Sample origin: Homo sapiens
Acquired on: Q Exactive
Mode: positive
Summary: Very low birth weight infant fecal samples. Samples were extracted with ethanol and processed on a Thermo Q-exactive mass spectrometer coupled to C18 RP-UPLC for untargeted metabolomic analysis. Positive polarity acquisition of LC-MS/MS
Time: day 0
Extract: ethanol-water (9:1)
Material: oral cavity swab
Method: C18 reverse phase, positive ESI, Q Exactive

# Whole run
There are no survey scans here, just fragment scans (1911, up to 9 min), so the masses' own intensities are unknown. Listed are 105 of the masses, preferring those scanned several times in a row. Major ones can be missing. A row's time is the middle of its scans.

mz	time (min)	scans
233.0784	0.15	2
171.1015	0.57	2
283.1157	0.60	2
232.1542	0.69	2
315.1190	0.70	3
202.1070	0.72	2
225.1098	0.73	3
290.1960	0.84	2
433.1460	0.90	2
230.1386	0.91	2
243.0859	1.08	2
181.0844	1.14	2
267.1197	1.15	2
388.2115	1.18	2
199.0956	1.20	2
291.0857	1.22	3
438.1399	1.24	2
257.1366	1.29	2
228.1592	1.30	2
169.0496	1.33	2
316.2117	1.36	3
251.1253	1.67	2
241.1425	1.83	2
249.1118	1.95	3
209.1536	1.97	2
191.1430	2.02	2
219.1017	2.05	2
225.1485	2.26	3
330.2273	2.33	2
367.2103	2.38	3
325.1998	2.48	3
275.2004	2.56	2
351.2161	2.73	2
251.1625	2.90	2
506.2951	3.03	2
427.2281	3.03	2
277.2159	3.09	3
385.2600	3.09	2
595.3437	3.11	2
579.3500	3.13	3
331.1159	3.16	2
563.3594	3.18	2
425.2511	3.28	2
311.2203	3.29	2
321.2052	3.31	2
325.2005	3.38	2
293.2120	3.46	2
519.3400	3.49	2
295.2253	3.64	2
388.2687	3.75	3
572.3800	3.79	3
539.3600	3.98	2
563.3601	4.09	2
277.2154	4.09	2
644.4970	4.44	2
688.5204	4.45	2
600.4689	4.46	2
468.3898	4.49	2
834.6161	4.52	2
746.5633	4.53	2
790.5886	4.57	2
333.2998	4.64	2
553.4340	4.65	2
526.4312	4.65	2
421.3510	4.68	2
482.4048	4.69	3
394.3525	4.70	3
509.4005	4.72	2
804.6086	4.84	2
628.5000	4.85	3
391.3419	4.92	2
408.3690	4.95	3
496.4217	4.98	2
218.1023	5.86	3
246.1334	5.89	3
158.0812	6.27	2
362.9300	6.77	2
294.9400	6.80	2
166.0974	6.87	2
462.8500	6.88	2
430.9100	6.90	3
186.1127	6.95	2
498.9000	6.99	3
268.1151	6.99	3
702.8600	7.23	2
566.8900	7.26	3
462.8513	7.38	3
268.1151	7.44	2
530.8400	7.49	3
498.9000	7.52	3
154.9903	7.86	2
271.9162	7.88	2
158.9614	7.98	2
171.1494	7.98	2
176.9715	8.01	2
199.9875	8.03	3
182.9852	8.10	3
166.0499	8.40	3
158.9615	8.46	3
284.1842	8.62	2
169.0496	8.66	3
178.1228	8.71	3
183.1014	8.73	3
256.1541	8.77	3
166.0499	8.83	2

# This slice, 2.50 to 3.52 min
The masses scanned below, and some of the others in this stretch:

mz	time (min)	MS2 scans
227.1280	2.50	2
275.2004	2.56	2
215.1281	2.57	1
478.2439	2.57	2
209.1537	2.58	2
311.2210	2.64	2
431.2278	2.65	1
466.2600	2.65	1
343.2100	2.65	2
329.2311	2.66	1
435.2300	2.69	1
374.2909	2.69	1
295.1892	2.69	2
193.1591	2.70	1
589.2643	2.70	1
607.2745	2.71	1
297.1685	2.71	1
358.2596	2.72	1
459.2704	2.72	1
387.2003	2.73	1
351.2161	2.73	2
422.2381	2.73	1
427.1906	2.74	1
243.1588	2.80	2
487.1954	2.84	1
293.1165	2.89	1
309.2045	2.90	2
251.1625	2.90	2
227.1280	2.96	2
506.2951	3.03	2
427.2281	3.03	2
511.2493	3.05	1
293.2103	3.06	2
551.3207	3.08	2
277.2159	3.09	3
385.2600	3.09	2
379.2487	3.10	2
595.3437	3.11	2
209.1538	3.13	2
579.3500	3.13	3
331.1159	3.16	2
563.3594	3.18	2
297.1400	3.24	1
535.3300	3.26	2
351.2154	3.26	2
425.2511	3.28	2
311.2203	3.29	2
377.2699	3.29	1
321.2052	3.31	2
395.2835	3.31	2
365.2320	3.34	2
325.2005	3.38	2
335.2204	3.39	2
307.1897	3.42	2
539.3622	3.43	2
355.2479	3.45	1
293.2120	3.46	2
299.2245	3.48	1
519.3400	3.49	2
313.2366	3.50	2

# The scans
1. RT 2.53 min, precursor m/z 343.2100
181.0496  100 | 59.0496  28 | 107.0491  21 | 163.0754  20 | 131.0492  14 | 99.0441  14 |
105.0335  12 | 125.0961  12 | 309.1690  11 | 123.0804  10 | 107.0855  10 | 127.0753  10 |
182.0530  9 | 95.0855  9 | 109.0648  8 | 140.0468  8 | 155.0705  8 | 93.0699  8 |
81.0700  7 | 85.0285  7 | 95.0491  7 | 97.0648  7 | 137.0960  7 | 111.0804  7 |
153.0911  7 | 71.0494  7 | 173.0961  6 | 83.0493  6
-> Reads as metal adduct ion.

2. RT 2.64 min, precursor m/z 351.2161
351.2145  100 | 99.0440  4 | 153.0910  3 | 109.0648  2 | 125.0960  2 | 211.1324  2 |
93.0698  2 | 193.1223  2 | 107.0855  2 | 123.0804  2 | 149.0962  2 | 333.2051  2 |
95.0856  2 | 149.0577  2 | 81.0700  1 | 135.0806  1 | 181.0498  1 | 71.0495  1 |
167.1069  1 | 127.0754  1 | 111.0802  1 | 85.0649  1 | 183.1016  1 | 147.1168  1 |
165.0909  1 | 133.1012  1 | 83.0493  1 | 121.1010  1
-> Likely formula C18H32O5 ([M+Na]+, ion C18H32NaO5+). Another ion of the same compound would help confirm this.
Annotated peaks: 71.0495 C4H7O+; 81.0700 C6H9+; 83.0493 C5H7O+; 85.0649 C5H9O+; 93.0698 C7H9+; 95.0856 C7H11+; 99.0440 C5H7O2+; 107.0855 C8H11+; 109.0648 C7H9O+; 111.0802 C7H11O+; 127.0754 C7H11O2+; 133.1012 C10H13+; 147.1168 C11H15+; 149.0577 C7H10NaO2+; 149.0962 C10H13O+; 153.0910 C9H13O2+; 165.0909 C10H13O2+; 167.1069 C10H15O2+; 183.1016 C10H15O3+; 193.1223 C12H17O2+; 211.1324 C12H19O3+; 333.2051 C18H30NaO4+; 351.2145 C18H32NaO5+ precursor

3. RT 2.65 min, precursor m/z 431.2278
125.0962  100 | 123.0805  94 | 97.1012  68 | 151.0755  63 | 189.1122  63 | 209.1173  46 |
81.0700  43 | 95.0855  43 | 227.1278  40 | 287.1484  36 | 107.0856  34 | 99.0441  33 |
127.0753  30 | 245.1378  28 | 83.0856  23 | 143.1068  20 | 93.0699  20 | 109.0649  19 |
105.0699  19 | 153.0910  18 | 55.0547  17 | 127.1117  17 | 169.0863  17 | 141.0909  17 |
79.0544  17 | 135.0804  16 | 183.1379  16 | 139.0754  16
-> Ion formula probably C21H35O9+.
Annotated peaks: 55.0547 C4H7+; 79.0544 C6H7+; 81.0700 C6H9+; 83.0856 C6H11+; 93.0699 C7H9+; 95.0855 C7H11+; 97.1012 C7H13+; 99.0441 C5H7O2+; 105.0699 C8H9+; 107.0856 C8H11+; 109.0649 C7H9O+; 127.0753 C7H11O2+; 127.1117 C8H15O+; 139.0754 C8H11O2+; 141.0909 C8H13O2+; 143.1068 C8H15O2+; 151.0755 C9H11O2+; 153.0910 C9H13O2+; 169.0863 C9H13O3+; 183.1379 C11H19O2+; 189.1122 C9H17O4+; 209.1173 C12H17O3+; 227.1278 C12H19O4+; 245.1378 C12H21O5+; 287.1484 C14H23O6+

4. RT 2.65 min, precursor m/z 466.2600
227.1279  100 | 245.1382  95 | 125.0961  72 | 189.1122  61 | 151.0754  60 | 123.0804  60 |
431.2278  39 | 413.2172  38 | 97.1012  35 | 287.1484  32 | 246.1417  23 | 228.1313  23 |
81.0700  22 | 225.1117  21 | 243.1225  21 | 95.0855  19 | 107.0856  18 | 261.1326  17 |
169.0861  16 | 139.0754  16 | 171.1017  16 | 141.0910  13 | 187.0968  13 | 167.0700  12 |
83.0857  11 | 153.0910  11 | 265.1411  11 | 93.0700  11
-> By mass alone: 107.0856 C8H11+, 97.1012 C7H13+, 95.0855 C7H11+, 93.0700 C7H9+, 83.0857 C6H11+, 81.0700 C6H9+. Ranked ion formulas (unconfirmed): C25H40NO5S+, score 0.22.

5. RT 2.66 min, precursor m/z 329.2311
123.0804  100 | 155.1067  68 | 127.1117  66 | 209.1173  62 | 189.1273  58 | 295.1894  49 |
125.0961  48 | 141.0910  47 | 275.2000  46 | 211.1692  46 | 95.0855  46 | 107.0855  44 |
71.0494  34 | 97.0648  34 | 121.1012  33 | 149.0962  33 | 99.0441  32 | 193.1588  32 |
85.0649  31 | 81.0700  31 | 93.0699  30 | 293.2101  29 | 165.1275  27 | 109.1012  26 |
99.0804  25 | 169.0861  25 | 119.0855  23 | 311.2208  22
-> Likely formula C18H32O5 ([M+H]+, ion C18H33O5+).
Annotated peaks: 71.0494 C4H7O+; 81.0700 C6H9+; 85.0649 C5H9O+; 93.0699 C7H9+; 95.0855 C7H11+; 97.0648 C6H9O+; 99.0441 C5H7O2+; 99.0804 C6H11O+; 107.0855 C8H11+; 109.1012 C8H13+; 119.0855 C9H11+; 127.1117 C8H15O+; 141.0910 C8H13O2+; 149.0962 C10H13O+; 155.1067 C9H15O2+; 165.1275 C11H17O+; 169.0861 C9H13O3+; 193.1588 C13H21O+; 211.1692 C13H23O2+; 275.2000 C18H27O2+; 293.2101 C18H29O3+; 295.1894 C17H27O4+; 311.2208 C18H31O4+

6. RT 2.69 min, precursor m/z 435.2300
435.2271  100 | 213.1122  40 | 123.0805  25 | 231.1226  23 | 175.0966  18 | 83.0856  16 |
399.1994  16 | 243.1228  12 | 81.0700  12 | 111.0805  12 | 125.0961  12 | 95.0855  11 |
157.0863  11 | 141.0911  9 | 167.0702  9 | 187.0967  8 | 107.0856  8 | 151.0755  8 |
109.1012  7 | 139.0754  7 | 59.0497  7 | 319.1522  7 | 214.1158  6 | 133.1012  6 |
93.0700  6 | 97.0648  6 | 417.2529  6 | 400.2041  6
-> Ion formula C26H36KO3+; adduct and structure open. Another ion of the same compound would help confirm this.
Annotated peaks: 59.0497 C3H7O+; 81.0700 C6H9+; 83.0856 C6H11+; 93.0700 C7H9+; 95.0855 C7H11+; 97.0648 C6H9O+; 107.0856 C8H11+; 109.1012 C8H13+; 111.0805 C7H11O+; 133.1012 C10H13+; 139.0754 C8H11O2+; 141.0911 C8H13O2+; 151.0755 C9H11O2+; 157.0863 C8H13O3+; 167.0702 C9H11O3+; 435.2271 C26H36KO3+ precursor

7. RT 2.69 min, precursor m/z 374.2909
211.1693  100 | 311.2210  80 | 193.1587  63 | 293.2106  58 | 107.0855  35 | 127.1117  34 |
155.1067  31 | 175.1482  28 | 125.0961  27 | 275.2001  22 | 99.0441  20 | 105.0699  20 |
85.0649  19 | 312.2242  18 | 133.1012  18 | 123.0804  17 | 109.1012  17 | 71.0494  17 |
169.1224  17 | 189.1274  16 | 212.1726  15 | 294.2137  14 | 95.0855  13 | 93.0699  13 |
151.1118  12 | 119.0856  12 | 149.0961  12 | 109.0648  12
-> Likely formula C20H36O5 ([M+NH4]+, ion C20H40NO5+). This scan alone may not settle the call.
Annotated peaks: 71.0494 C4H7O+; 85.0649 C5H9O+; 93.0699 C7H9+; 95.0855 C7H11+; 99.0441 C5H7O2+; 105.0699 C8H9+; 107.0855 C8H11+; 109.0648 C7H9O+; 109.1012 C8H13+; 119.0856 C9H11+; 127.1117 C8H15O+; 133.1012 C10H13+; 149.0961 C10H13O+; 151.1118 C10H15O+; 155.1067 C9H15O2+; 169.1224 C10H17O2+; 175.1482 C13H19+; 189.1274 C13H17O+; 193.1587 C13H21O+; 211.1693 C13H23O2+; 275.2001 C18H27O2+; 293.2106 C18H29O3+; 311.2210 C18H31O4+

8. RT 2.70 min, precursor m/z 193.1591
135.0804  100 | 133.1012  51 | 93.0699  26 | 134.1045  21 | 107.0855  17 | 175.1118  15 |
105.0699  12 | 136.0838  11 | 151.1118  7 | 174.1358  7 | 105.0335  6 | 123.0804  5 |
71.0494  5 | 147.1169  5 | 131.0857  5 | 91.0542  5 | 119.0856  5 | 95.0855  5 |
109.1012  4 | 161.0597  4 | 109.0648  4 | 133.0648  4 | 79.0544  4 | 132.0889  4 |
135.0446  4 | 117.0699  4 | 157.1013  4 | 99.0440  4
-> Likely formula C13H20O ([M+H]+, ion C13H21O+).
Annotated peaks: 71.0494 C4H7O+; 91.0542 C7H7+; 93.0699 C7H9+; 95.0855 C7H11+; 105.0699 C8H9+; 107.0855 C8H11+; 109.0648 C7H9O+; 109.1012 C8H13+; 119.0856 C9H11+; 131.0857 C10H11+; 133.1012 C10H13+; 147.1169 C11H15+; 151.1118 C10H15O+

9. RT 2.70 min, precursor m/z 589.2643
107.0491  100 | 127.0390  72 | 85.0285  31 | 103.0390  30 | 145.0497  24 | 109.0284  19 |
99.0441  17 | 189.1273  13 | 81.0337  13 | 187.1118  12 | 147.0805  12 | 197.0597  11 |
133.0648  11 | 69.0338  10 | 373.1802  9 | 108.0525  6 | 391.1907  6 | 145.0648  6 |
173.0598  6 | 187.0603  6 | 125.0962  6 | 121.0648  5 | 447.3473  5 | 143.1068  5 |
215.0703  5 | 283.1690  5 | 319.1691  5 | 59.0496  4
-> Ion formula probably C31H41O11+. This scan alone may not settle the call.
Annotated peaks: 59.0496 C3H7O+; 69.0338 C4H5O+; 81.0337 C5H5O+; 85.0285 C4H5O2+; 99.0441 C5H7O2+; 103.0390 C4H7O3+; 107.0491 C7H7O+; 109.0284 C6H5O2+; 121.0648 C8H9O+; 127.0390 C6H7O3+; 133.0648 C9H9O+; 143.1068 C8H15O2+; 145.0497 C6H9O4+; 145.0648 C10H9O+; 147.0805 C10H11O+; 173.0598 C11H9O2+; 187.0603 C8H11O5+; 187.1118 C13H15O+; 189.1273 C13H17O+; 197.0597 C13H9O2+; 215.0703 C13H11O3+; 283.1690 C19H23O2+; 319.1691 C22H23O2+; 391.1907 C25H27O4+

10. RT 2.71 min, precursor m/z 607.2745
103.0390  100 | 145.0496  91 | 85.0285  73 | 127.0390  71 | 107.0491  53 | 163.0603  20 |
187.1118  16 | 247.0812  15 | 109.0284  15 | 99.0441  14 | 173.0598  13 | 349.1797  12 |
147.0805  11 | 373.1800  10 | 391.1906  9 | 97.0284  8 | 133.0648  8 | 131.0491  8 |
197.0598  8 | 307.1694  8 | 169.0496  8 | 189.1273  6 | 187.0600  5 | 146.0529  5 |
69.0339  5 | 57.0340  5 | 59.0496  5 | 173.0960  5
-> Likely formula C31H42O12 ([M+H]+, ion C31H43O12+).
Possible structures for C31H42O12 [M+H]+ (probability): 13% CC(O)(CC(=O)O)CC(=O)OCC1OC(OC(CCCCc2ccc(O)cc2)CCc2ccc(O)cc2)C(O)C(O)C1O (in silico); 87% none of these
Annotated peaks: 57.0340 C3H5O+; 59.0496 C3H7O+; 69.0339 C4H5O+; 85.0285 C4H5O2+; 97.0284 C5H5O2+; 99.0441 C5H7O2+; 103.0390 C4H7O3+; 107.0491 C7H7O+; 109.0284 C6H5O2+; 127.0390 C6H7O3+; 131.0491 C9H7O+; 133.0648 C9H9O+; 145.0496 C6H9O4+; 147.0805 C10H11O+; 163.0603 C6H11O5+; 169.0496 C8H9O4+; 173.0598 C11H9O2+; 173.0960 C12H13O+; 187.0600 C8H11O5+; 187.1118 C13H15O+; 189.1273 C13H17O+; 197.0598 C13H9O2+; 247.0812 C10H15O7+; 307.1694 C21H23O2+; 349.1797 C23H25O3+

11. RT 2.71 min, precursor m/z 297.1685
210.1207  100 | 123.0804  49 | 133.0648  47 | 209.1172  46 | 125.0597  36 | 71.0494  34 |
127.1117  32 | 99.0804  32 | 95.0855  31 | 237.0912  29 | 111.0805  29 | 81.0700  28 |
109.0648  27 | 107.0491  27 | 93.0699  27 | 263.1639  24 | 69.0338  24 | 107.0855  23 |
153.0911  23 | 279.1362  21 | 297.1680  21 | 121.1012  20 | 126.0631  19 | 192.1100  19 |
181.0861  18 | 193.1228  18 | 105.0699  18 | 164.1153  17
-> Ion formula probably C16H25O5+. Another ion of the same compound would help confirm this.
Annotated peaks: 69.0338 C4H5O+; 71.0494 C4H7O+; 81.0700 C6H9+; 93.0699 C7H9+; 95.0855 C7H11+; 99.0804 C6H11O+; 105.0699 C8H9+; 107.0491 C7H7O+; 107.0855 C8H11+; 109.0648 C7H9O+; 111.0805 C7H11O+; 125.0597 C7H9O2+; 127.1117 C8H15O+; 133.0648 C9H9O+; 153.0911 C9H13O2+; 181.0861 C10H13O3+; 193.1228 C12H17O2+; 209.1172 C12H17O3+; 297.1680 C16H25O5+ precursor

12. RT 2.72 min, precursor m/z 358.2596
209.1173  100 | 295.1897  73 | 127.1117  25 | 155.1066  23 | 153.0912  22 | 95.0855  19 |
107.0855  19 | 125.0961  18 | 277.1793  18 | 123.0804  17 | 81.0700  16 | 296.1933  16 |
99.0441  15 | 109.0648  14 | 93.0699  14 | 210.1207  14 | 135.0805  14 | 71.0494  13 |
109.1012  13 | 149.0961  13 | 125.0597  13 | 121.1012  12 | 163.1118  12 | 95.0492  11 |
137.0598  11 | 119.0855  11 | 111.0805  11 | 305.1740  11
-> Ion formula probably C19H36NO5+.
Annotated peaks: 71.0494 C4H7O+; 81.0700 C6H9+; 93.0699 C7H9+; 95.0492 C6H7O+; 95.0855 C7H11+; 99.0441 C5H7O2+; 107.0855 C8H11+; 109.0648 C7H9O+; 109.1012 C8H13+; 111.0805 C7H11O+; 119.0855 C9H11+; 125.0597 C7H9O2+; 127.1117 C8H15O+; 137.0598 C8H9O2+; 149.0961 C10H13O+; 153.0912 C9H13O2+; 155.1066 C9H15O2+; 163.1118 C11H15O+; 277.1793 C17H25O3+; 295.1897 C17H27O4+

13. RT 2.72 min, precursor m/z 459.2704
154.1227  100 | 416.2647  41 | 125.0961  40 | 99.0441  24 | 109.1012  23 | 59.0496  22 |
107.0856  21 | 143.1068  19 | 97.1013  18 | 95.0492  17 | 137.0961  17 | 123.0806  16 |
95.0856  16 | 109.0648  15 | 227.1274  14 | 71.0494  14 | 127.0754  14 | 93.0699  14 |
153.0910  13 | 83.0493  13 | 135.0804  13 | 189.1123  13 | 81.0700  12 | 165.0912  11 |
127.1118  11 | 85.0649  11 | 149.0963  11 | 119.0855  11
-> Likely formula C22H38N2O8 ([M+H]+, ion C22H39N2O8+).
Annotated peaks: 59.0496 C3H7O+; 71.0494 C4H7O+; 81.0700 C6H9+; 83.0493 C5H7O+; 85.0649 C5H9O+; 93.0699 C7H9+; 95.0492 C6H7O+; 95.0856 C7H11+; 97.1013 C7H13+; 99.0441 C5H7O2+; 107.0856 C8H11+; 109.0648 C7H9O+; 109.1012 C8H13+; 119.0855 C9H11+; 127.0754 C7H11O2+; 127.1118 C8H15O+; 137.0961 C9H13O+; 143.1068 C8H15O2+; 149.0963 C10H13O+; 153.0910 C9H13O2+; 154.1227 C9H16NO+; 165.0912 C10H13O2+; 189.1123 C9H17O4+; 227.1274 C12H19O4+; 416.2647 C21H38NO7+

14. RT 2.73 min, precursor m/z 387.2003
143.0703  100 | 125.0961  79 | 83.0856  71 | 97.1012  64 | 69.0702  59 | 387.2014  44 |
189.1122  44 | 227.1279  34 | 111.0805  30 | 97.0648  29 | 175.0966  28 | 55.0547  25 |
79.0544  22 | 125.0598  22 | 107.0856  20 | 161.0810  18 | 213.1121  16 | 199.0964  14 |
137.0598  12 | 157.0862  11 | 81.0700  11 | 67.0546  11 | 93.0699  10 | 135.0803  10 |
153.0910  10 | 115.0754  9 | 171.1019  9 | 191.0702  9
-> Likely formula C19H30O8 ([M+H]+, ion C19H31O8+).
Annotated peaks: 55.0547 C4H7+; 67.0546 C5H7+; 69.0702 C5H9+; 79.0544 C6H7+; 81.0700 C6H9+; 83.0856 C6H11+; 93.0699 C7H9+; 97.0648 C6H9O+; 97.1012 C7H13+; 107.0856 C8H11+; 111.0805 C7H11O+; 115.0754 C6H11O2+; 125.0598 C7H9O2+; 137.0598 C8H9O2+; 143.0703 C7H11O3+; 153.0910 C9H13O2+; 157.0862 C8H13O3+; 161.0810 C7H13O4+; 171.1019 C9H15O3+; 175.0966 C8H15O4+; 189.1122 C9H17O4+; 191.0702 C11H11O3+; 199.0964 C10H15O4+; 213.1121 C11H17O4+; 227.1279 C12H19O4+; 387.2014 C19H31O8+ precursor

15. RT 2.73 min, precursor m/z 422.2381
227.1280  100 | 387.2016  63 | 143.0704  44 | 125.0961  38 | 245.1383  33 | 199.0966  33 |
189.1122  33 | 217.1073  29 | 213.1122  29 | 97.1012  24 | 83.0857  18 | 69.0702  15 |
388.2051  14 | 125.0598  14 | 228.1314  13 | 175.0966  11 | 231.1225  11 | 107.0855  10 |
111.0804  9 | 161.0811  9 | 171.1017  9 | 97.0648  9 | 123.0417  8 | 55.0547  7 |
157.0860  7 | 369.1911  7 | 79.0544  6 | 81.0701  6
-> Ion formula probably C19H36NO9+.
Annotated peaks: 55.0547 C4H7+; 69.0702 C5H9+; 79.0544 C6H7+; 81.0701 C6H9+; 83.0857 C6H11+; 97.0648 C6H9O+; 97.1012 C7H13+; 107.0855 C8H11+; 111.0804 C7H11O+; 125.0598 C7H9O2+; 143.0704 C7H11O3+; 157.0860 C8H13O3+; 161.0811 C7H13O4+; 171.1017 C9H15O3+; 175.0966 C8H15O4+; 189.1122 C9H17O4+; 199.0966 C10H15O4+; 213.1122 C11H17O4+; 217.1073 C10H17O5+; 227.1280 C12H19O4+; 231.1225 C11H19O5+; 245.1383 C12H21O5+; 369.1911 C19H29O7+; 387.2016 C19H31O8+

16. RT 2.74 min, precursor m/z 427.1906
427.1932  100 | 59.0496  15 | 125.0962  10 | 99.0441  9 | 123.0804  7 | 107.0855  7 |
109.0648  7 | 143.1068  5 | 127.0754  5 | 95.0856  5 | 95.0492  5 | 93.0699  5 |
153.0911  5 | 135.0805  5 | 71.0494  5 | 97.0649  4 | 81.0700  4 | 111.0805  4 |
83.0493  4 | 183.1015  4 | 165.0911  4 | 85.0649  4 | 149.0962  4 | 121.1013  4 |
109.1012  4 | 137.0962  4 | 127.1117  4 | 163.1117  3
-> By mass alone: 109.1012 C8H13+, 107.0855 C8H11+, 95.0856 C7H11+, 93.0699 C7H9+, 81.0700 C6H9+, 59.0496 C3H7O+. Ranked ion formulas (unconfirmed): C28H27O4+, score 0.34.

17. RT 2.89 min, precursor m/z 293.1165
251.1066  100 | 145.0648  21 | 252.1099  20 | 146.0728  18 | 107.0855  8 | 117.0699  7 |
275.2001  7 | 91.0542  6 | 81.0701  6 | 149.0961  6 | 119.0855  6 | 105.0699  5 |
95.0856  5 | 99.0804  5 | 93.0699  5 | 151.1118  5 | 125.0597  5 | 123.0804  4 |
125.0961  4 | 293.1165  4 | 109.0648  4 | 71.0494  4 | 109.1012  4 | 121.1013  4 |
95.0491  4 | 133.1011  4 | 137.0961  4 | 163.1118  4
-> Ion formula C19H17O3+; adduct and structure open.
Annotated peaks: 71.0494 C4H7O+; 81.0701 C6H9+; 91.0542 C7H7+; 93.0699 C7H9+; 95.0491 C6H7O+; 95.0856 C7H11+; 105.0699 C8H9+; 107.0855 C8H11+; 109.0648 C7H9O+; 117.0699 C9H9+; 119.0855 C9H11+; 125.0597 C7H9O2+; 145.0648 C10H9O+; 146.0728 C10H10O+•; 251.1066 C17H15O2+; 293.1165 C19H17O3+ precursor

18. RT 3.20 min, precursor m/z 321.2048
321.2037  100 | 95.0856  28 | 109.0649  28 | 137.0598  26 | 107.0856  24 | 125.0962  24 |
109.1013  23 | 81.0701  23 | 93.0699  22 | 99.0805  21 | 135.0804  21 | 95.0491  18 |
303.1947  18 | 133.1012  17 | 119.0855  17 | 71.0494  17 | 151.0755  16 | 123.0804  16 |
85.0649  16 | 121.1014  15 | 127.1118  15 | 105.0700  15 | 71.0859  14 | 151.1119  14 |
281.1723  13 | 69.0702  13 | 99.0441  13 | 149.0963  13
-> Likely formula C19H28O4 ([M+H]+, ion C19H29O4+).
Annotated peaks: 69.0702 C5H9+; 71.0494 C4H7O+; 71.0859 C5H11+; 81.0701 C6H9+; 85.0649 C5H9O+; 93.0699 C7H9+; 95.0491 C6H7O+; 95.0856 C7H11+; 99.0441 C5H7O2+; 99.0805 C6H11O+; 105.0700 C8H9+; 107.0856 C8H11+; 109.0649 C7H9O+; 109.1013 C8H13+; 119.0855 C9H11+; 127.1118 C8H15O+; 133.1012 C10H13+; 137.0598 C8H9O2+; 149.0963 C10H13O+; 151.0755 C9H11O2+; 151.1119 C10H15O+; 303.1947 C19H27O3+; 321.2037 C19H29O4+ precursor

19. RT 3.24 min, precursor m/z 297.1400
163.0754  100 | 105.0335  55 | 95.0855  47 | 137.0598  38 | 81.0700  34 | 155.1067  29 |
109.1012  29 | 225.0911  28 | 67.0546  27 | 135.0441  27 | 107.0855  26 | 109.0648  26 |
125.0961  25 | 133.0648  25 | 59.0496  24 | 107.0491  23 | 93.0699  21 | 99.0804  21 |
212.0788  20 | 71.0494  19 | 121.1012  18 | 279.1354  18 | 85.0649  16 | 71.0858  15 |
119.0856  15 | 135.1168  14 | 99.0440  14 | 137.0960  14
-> By mass alone: 119.0856 C9H11+, 109.1012 C8H13+, 107.0855 C8H11+, 95.0855 C7H11+, 93.0699 C7H9+, 81.0700 C6H9+, 71.0858 C5H11+, 67.0546 C5H7+, 59.0496 C3H7O+.

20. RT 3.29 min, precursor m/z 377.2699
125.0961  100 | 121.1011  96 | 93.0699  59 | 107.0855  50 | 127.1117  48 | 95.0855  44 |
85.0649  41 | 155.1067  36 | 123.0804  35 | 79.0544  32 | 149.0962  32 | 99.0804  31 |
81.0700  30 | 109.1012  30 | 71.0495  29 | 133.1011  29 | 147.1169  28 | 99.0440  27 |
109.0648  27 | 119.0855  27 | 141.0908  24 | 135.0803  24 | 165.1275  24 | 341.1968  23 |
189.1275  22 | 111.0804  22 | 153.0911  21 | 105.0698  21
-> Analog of 6-Oxocativic acid (CC1=CC(=O)C2C(C)(C)CCCC2(C)C1CCC(C)CC(=O)O); mass difference +56.0262, +C3H4O. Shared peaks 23, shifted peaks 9. Formula C23H36O4, [M+H]+. The formula is firmer than the structure.
Annotated peaks: 71.0495 C4H7O+; 79.0544 C6H7+; 81.0700 C6H9+; 85.0649 C5H9O+; 93.0699 C7H9+; 95.0855 C7H11+; 99.0440 C5H7O2+; 99.0804 C6H11O+; 105.0698 C8H9+; 107.0855 C8H11+; 109.0648 C7H9O+; 109.1012 C8H13+; 111.0804 C7H11O+; 119.0855 C9H11+; 133.1011 C10H13+; 141.0908 C8H13O2+; 147.1169 C11H15+; 149.0962 C10H13O+; 153.0911 C9H13O2+; 165.1275 C11H17O+; 189.1275 C13H17O+

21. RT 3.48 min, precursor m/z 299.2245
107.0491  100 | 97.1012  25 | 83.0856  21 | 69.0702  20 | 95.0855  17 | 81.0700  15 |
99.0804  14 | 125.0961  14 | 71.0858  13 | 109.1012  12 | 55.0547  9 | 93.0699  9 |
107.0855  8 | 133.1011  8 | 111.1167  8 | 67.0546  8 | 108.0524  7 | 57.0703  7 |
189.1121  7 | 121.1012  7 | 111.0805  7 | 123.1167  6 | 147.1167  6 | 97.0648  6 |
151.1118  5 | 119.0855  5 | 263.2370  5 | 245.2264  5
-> By mass alone: 123.1167 C9H15+, 111.1167 C8H15+, 109.1012 C8H13+, 107.0855 C8H11+, 97.1012 C7H13+, 95.0855 C7H11+, 93.0699 C7H9+, 83.0856 C6H11+, 81.0700 C6H9+, 71.0858 C5H11+, 69.0702 C5H9+, 67.0546 C5H7+, 57.0703 C4H9+, 55.0547 C4H7+.

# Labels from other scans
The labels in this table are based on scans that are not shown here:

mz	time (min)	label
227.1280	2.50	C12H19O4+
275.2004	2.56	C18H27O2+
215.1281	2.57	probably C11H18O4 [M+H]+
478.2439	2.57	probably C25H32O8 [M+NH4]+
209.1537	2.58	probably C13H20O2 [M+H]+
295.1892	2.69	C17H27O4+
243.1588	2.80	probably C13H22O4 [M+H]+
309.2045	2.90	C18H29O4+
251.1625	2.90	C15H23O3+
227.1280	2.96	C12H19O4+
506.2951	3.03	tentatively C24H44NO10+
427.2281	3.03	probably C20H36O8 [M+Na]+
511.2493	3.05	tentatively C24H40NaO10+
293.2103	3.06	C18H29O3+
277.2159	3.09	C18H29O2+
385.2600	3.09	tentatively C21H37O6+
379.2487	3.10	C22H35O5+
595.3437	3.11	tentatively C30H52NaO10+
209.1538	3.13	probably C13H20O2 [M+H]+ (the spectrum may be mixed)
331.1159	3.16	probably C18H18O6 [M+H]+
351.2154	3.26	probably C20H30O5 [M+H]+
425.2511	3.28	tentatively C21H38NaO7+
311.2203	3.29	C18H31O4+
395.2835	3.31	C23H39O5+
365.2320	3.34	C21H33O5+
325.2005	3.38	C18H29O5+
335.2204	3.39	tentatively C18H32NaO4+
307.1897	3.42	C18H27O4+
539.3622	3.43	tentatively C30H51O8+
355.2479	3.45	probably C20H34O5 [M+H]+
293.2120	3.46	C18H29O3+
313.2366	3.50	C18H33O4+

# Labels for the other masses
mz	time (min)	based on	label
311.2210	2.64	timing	probably [M+H-H2O]+ of the molecule that gives 329.2311 (C18H32O5)
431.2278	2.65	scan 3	tentatively C21H35O9+
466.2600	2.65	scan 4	no label
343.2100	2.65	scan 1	probably a metal adduct ion
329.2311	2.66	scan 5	probably C18H32O5 [M+H]+
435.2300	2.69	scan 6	probably C26H36KO3+
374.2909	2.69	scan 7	probably C20H36O5 [M+NH4]+
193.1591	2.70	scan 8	probably C13H20O [M+H]+
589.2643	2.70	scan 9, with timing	probably [M+H-H2O]+ of the molecule that gives 607.2745 (C31H42O12)
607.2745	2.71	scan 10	probably C31H42O12 [M+H]+
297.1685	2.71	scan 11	tentatively C16H25O5+
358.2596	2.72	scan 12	tentatively C19H36NO5+
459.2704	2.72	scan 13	probably C22H38N2O8 [M+H]+
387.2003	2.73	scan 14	probably C19H30O8 [M+H]+
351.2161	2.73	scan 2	probably C18H32O5 [M+Na]+
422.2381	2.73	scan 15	tentatively C19H36NO9+
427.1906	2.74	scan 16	no label
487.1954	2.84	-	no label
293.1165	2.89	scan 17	C19H17O3+
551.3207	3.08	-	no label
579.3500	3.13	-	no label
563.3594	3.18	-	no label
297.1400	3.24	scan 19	no label
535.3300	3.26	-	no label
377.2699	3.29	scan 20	probably C23H36O4 [M+H]+
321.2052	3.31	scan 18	probably C19H28O4 [M+H]+
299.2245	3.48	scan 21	no label
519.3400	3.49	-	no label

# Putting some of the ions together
- At 2.66 min, 2 masses probably come from one molecule, C18H32O5: 329.2311 [M+H]+ and 311.2210 [M+H-H2O]+.
- At 2.71 min, 2 masses probably come from one molecule, C31H42O12: 607.2745 [M+H]+ and 589.2643 [M+H-H2O]+.